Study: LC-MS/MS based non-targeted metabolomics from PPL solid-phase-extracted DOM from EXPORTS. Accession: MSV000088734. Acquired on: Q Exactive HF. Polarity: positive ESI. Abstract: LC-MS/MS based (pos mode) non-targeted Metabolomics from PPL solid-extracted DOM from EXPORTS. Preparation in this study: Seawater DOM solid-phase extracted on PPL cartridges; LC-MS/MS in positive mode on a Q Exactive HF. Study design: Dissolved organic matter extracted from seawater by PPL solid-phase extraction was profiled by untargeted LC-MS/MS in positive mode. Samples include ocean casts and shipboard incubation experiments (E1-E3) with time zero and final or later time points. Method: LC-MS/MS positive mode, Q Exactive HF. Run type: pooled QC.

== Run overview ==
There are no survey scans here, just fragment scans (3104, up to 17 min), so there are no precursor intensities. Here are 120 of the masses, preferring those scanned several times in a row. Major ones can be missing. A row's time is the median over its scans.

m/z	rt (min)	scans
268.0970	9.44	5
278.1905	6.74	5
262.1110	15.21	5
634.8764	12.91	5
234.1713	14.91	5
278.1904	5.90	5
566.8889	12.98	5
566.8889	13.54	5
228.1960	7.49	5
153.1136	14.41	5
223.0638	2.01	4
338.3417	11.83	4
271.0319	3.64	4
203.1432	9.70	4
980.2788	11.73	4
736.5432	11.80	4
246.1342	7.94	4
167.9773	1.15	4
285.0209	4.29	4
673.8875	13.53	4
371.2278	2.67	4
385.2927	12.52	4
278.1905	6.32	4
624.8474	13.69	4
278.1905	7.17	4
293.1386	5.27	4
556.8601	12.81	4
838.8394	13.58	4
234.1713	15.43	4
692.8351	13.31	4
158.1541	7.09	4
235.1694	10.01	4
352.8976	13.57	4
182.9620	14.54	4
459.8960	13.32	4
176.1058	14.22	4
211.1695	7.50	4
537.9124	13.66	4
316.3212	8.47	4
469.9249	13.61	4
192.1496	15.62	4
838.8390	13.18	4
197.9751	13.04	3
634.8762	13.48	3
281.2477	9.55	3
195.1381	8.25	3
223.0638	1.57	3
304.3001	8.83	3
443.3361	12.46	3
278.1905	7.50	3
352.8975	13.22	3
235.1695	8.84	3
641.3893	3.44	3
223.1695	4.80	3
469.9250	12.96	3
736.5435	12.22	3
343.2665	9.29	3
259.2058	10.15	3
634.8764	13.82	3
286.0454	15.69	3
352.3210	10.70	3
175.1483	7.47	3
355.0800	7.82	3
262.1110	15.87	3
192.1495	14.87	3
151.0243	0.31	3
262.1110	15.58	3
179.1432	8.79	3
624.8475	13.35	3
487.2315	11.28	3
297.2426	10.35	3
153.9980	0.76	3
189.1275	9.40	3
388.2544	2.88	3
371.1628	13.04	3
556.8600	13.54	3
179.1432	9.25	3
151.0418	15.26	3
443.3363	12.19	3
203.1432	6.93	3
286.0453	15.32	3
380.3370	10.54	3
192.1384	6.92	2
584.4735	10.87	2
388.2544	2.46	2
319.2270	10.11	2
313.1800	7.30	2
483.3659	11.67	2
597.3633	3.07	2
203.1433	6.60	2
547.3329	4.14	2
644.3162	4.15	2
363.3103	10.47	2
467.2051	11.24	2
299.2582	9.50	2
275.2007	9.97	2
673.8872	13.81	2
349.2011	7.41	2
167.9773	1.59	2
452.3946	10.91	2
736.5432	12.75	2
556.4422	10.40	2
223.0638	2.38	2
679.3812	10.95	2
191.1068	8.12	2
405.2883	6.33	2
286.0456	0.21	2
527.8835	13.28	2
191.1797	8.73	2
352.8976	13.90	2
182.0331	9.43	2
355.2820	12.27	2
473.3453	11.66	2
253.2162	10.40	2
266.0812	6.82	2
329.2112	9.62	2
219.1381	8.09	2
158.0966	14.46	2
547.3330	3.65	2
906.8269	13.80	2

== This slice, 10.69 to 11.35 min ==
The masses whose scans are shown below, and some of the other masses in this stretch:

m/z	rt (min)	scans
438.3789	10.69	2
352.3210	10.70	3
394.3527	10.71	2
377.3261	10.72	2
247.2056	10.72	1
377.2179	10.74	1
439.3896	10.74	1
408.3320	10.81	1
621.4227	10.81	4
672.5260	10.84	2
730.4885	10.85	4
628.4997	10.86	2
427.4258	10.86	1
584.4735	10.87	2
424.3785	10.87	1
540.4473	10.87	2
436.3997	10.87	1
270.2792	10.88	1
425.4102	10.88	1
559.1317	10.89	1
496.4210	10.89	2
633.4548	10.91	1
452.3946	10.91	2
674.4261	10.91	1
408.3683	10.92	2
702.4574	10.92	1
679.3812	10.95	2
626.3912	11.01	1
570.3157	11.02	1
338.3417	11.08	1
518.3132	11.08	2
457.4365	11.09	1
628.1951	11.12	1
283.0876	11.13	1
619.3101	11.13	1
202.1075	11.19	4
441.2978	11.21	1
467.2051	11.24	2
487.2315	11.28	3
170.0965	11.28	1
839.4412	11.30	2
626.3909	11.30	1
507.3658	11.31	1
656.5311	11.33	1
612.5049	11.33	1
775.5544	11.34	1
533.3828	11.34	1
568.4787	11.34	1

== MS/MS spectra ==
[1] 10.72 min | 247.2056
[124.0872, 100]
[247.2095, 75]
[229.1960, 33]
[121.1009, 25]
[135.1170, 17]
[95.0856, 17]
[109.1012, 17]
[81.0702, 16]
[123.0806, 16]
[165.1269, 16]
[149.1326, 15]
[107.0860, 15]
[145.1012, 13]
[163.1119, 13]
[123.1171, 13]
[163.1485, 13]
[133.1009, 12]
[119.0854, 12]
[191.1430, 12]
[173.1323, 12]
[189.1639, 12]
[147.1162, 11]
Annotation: Precursor loses H2O to 229.1960, C4H8 to 191.1430. Small ions: 163.1485 C12H19+, 163.1119 C11H15O+, 149.1326 C11H17+, 145.1012 C11H13+, 135.1170 C10H15+, 123.1171 C9H15+, 123.0806 C8H11O+, 109.1012 C8H13+, 107.0860 C8H11+, 95.0856 C7H11+, 81.0702 C6H9+.

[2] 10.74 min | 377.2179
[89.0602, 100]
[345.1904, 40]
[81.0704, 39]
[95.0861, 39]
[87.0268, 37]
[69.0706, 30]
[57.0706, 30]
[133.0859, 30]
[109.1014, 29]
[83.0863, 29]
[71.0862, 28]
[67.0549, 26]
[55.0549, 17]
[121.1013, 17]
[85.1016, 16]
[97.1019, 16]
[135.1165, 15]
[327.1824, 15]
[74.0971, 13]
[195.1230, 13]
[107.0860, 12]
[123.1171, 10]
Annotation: Ion formula probably C18H33O8+.
Fragment ions: 55.0549 C4H7+; 57.0706 C4H9+; 67.0549 C5H7+; 69.0706 C5H9+; 71.0862 C5H11+; 81.0704 C6H9+; 83.0863 C6H11+; 85.1016 C6H13+; 89.0602 C4H9O2+; 95.0861 C7H11+; 97.1019 C7H13+; 107.0860 C8H11+; 109.1014 C8H13+; 121.1013 C9H13+; 123.1171 C9H15+; 133.0859 C6H13O3+; 135.1165 C10H15+; 195.1230 C8H19O5+ (loss of C10H14O3)

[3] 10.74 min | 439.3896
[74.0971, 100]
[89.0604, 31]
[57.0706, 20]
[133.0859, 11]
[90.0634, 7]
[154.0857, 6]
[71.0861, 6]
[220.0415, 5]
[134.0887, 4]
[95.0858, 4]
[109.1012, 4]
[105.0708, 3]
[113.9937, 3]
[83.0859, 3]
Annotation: Ion formula probably C26H51N2O3+.
Fragment ions: 57.0706 C4H9+; 71.0861 C5H11+; 74.0971 C4H12N+; 95.0858 C7H11+

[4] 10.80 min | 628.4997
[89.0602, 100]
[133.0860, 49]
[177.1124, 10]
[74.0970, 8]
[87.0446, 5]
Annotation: [M+NH4]+ of C32H66O10; a weak lead is CCCCCCCCCCCCCCOCCOCCOCCOCCOCCOCCOCCOCCOCCO or something close to it. Class: Organooxygen compounds.
Fragment ions: 87.0446 C4H7O2+; 89.0602 C4H9O2+; 133.0860 C6H13O3+; 177.1124 C8H17O4+

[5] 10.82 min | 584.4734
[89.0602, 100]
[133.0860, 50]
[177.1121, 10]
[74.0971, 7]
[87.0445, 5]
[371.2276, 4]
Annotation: [M+NH4]+ of C30H62O9; a weak lead is CCCCCCCCCCCCCCOCCOCCOCCOCCOCCOCCOCCOCCO or something close to it. Class: Organooxygen compounds.
Fragment ions: 87.0445 C4H7O2+; 89.0602 C4H9O2+; 133.0860 C6H13O3+; 177.1121 C8H17O4+; 371.2276 C16H35O9+

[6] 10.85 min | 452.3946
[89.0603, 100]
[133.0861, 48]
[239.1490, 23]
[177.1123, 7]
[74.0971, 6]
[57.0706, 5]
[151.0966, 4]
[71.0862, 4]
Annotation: Likely CCCCCCCCCCCCCCOCCOCCOCCOCCOCCO or a close isomer (C24H50O6, [M+NH4]+).
Fragment ions: 57.0706 C4H9+; 71.0862 C5H11+; 151.0966 C6H15O4+; 239.1490 C10H23O6+

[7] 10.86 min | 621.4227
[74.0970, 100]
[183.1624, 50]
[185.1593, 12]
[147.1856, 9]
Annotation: Small ions: 74.0970 C4H12N+. Candidate ion formulas, none certain: C33H57N4O7+ 0.08.

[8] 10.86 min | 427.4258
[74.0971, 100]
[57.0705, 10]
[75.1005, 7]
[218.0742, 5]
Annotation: Ion formula probably C26H55N2O2+. A better scan would help confirm this.
Fragment ions: 57.0705 C4H9+; 74.0971 C4H12N+

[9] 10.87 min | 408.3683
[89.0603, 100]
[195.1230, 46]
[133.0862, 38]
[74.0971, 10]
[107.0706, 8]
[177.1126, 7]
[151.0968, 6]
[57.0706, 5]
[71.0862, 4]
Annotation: [M+NH4]+ of C22H46O5; a weak lead is 2-[2-[2-(2-tetradecoxyethoxy)ethoxy]ethoxy]ethanol, CCCCCCCCCCCCCCOCCOCCOCCOCCO or something close to it. Class: Organooxygen compounds.
Fragment ions: 57.0706 C4H9+; 107.0706 C4H11O3+; 151.0968 C6H15O4+; 195.1230 C8H19O5+

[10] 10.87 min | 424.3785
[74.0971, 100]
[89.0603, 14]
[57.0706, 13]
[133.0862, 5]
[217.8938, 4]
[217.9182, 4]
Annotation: Ion formula probably C26H50NO3+.
Fragment ions: 57.0706 C4H9+; 74.0971 C4H12N+

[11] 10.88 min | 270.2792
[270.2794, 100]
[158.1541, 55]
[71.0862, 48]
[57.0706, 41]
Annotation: C17H36NO+; most likely C17H35NO as [M+H]+. No structure assigned.
Fragment ions: 57.0706 C4H9+; 71.0862 C5H11+ (loss of C12H25NO); 158.1541 C9H20NO+ (loss of C8H16); 270.2794 precursor
Possible structures for C17H35NO [M+H]+ (probability): N,N-bis(2-ethylhexyl)formamide, CCCCC(CC)CN(C=O)CC(CC)CCCC: 28%; N,N-dioctylformamide, CCCCCCCCN(C=O)CCCCCCCC: 6%; N-octylnonanamide, CCCCCCCCNC(=O)CCCCCCCC: 4%; other: 62%

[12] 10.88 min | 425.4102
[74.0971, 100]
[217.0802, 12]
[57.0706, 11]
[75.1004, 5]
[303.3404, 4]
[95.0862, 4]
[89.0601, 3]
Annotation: Candidate ion formulas, none certain: C26H53N2O2+ 0.76. The first would be C26H52N2O2 as [M+H]+. Assuming C26H53N2O2+: peaks explained: 74.0971 C4H12N+, 57.0706 C4H9+.

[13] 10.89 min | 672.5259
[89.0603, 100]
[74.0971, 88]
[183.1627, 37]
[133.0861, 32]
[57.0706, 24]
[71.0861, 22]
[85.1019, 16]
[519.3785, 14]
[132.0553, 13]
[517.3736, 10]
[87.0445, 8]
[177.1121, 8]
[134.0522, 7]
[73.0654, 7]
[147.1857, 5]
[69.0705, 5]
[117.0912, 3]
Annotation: Ion formula probably C34H74NO11+. Class: Organooxygen compounds.
Fragment ions: 57.0706 C4H9+; 69.0705 C5H9+; 71.0861 C5H11+; 73.0654 C4H9O+; 85.1019 C6H13+; 87.0445 C4H7O2+; 89.0603 C4H9O2+; 133.0861 C6H13O3+; 177.1121 C8H17O4+

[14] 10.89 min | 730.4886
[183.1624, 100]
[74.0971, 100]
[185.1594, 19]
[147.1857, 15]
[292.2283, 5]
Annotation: Candidate ion formulas, none certain: C42H68NO9+ 0.52. The first would be C42H67NO9 as [M+H]+. Assuming C42H68NO9+: peaks explained: 292.2283 C18H30NO2+, 74.0971 C4H12N+.

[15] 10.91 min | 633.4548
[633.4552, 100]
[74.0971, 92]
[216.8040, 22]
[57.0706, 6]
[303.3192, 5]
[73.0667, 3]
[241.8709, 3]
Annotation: Appears at about the same time as scan 4, and the two masses fit one molecule, C32H66O10, as [M+NH4]+ there and [M+Na]+ here. So this ion is probably C32H66NaO10+.

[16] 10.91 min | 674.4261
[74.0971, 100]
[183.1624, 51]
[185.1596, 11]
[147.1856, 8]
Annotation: Small ions: 74.0971 C4H12N+. Candidate ion formulas, none certain: C38H60NO9+ 0.31.

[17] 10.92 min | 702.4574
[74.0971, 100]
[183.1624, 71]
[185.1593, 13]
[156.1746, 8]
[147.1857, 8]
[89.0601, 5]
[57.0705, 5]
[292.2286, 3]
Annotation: Ion formula probably C40H64NO9+. Another ion of the same compound would help confirm this.
Fragment ions: 57.0705 C4H9+; 74.0971 C4H12N+; 156.1746 C10H22N+

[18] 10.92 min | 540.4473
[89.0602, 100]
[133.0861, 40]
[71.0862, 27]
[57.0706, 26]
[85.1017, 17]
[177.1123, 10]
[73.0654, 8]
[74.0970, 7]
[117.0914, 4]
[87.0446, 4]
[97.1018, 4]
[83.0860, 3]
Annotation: [M+NH4]+ of C28H58O8; a weak lead is CCCCCCCCCCCCCCOCCOCCOCCOCCOCCOCCOCCO or something close to it. Class: Organooxygen compounds.
Fragment ions: 57.0706 C4H9+; 71.0862 C5H11+; 73.0654 C4H9O+; 85.1017 C6H13+; 117.0914 C6H13O2+

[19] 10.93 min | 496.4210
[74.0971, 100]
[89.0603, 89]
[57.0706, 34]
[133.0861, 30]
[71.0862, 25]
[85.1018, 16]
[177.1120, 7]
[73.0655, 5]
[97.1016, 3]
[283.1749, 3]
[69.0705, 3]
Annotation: Composition C26H58NO7+; not identified further.
Fragment ions: 57.0706 C4H9+; 71.0862 C5H11+; 73.0655 C4H9O+; 85.1018 C6H13+

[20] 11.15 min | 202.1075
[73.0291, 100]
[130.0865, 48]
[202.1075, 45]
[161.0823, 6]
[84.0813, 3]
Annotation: Composition C9H16NO4+; not identified further. Class: Carboxylic acids and derivatives.
Fragment ions: 73.0291 C3H5O2+ (loss of C6H11NO2); 130.0865 C6H12NO2+ (loss of C3H4O2); 202.1075 precursor

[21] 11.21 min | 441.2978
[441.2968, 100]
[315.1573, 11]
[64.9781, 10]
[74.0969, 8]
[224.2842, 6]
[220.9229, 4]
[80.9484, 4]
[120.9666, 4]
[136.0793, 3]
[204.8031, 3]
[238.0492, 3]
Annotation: [M+Na]+ of C26H42O4; a weak lead is Diisononyl phthalate, CC(C)CCCCCCOC(=O)c1ccccc1C(=O)OCCCCCCC(C)C or something close to it.

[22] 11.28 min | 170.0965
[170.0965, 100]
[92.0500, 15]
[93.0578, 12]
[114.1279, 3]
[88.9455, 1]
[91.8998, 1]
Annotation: Composition C12H12N+; not identified further.
Fragment ions: 92.0500 C6H6N+ (loss of C6H6); 93.0578 C6H7N+•; 170.0965 precursor

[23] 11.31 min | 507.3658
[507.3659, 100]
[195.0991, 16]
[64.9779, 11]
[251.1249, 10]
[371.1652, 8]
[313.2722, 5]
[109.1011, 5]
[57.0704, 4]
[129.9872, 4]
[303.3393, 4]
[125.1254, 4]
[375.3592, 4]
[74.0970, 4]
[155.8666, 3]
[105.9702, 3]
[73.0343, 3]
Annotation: Ion formula probably C28H52NaO6+.

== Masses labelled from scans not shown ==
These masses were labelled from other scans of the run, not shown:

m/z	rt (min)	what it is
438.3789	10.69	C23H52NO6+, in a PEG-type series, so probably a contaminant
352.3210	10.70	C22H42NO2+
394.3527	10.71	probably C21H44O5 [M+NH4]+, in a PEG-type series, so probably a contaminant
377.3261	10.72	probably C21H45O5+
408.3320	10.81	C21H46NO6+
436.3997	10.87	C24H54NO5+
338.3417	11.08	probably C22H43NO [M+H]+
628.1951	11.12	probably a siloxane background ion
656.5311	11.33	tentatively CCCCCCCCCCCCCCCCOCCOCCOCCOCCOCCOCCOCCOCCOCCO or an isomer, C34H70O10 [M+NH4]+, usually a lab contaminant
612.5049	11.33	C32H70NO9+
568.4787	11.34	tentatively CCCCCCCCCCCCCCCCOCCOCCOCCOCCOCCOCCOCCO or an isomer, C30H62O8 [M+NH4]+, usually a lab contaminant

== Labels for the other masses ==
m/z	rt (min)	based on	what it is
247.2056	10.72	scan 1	unknown
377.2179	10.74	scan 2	tentatively C18H33O8+
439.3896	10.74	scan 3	tentatively C26H51N2O3+
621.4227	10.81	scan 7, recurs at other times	unknown (perhaps background, or a peak's tail)
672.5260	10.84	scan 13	tentatively C34H74NO11+, in a PEG-type series, so probably a contaminant
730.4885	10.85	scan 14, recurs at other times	unknown (perhaps background, or a peak's tail)
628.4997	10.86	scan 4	tentatively CCCCCCCCCCCCCCOCCOCCOCCOCCOCCOCCOCCOCCOCCO or an isomer, C32H66O10 [M+NH4]+, usually a lab contaminant
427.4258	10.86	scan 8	tentatively C26H55N2O2+
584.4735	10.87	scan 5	tentatively CCCCCCCCCCCCCCOCCOCCOCCOCCOCCOCCOCCOCCO or an isomer, C30H62O9 [M+NH4]+, usually a lab contaminant
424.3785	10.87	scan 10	tentatively C26H50NO3+
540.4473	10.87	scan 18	tentatively CCCCCCCCCCCCCCOCCOCCOCCOCCOCCOCCOCCO or an isomer, C28H58O8 [M+NH4]+, usually a lab contaminant
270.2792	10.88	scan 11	probably C17H35NO [M+H]+
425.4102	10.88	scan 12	unknown
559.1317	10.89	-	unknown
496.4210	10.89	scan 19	C26H58NO7+, in a PEG-type series, so probably a contaminant
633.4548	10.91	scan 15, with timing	probably [M+Na]+ of the molecule that gives 628.4997 (tentatively CCCCCCCCCCCCCCOCCOCCOCCOCCOCCOCCOCCOCCOCCO or an isomer), usually a lab contaminant
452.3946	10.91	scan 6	likely CCCCCCCCCCCCCCOCCOCCOCCOCCOCCO or an isomer, C24H50O6 [M+NH4]+, usually a lab contaminant
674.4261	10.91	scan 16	unknown
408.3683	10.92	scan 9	tentatively 2-[2-[2-(2-tetradecoxyethoxy)ethoxy]ethoxy]ethanol or an isomer, C22H46O5 [M+NH4]+, usually a lab contaminant
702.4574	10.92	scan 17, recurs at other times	tentatively C40H64NO9+ (perhaps background, or a peak's tail)
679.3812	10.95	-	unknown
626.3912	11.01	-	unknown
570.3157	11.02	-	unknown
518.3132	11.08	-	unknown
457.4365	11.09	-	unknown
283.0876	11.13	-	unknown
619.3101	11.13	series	probably an ethoxylated polymer, in a series with steps of C2H4O
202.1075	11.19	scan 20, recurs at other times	C9H16NO4+ (perhaps background, or a peak's tail)
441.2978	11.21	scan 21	tentatively Diisononyl phthalate or an isomer, C26H42O4 [M+Na]+, usually a lab contaminant
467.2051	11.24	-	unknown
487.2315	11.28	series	probably an ethoxylated polymer, in a series with steps of C2H4O
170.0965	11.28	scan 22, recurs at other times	C12H12N+ (perhaps background, or a peak's tail)
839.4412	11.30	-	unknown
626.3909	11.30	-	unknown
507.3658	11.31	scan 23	tentatively C28H52NaO6+
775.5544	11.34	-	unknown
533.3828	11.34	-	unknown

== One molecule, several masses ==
- At 10.86 min, 2 masses probably come from one molecule, tentatively CCCCCCCCCCCCCCOCCOCCOCCOCCOCCOCCOCCOCCOCCO or an isomer (C32H66O10), usually a lab contaminant: 628.4997 [M+NH4]+ and 633.4548 [M+Na]+.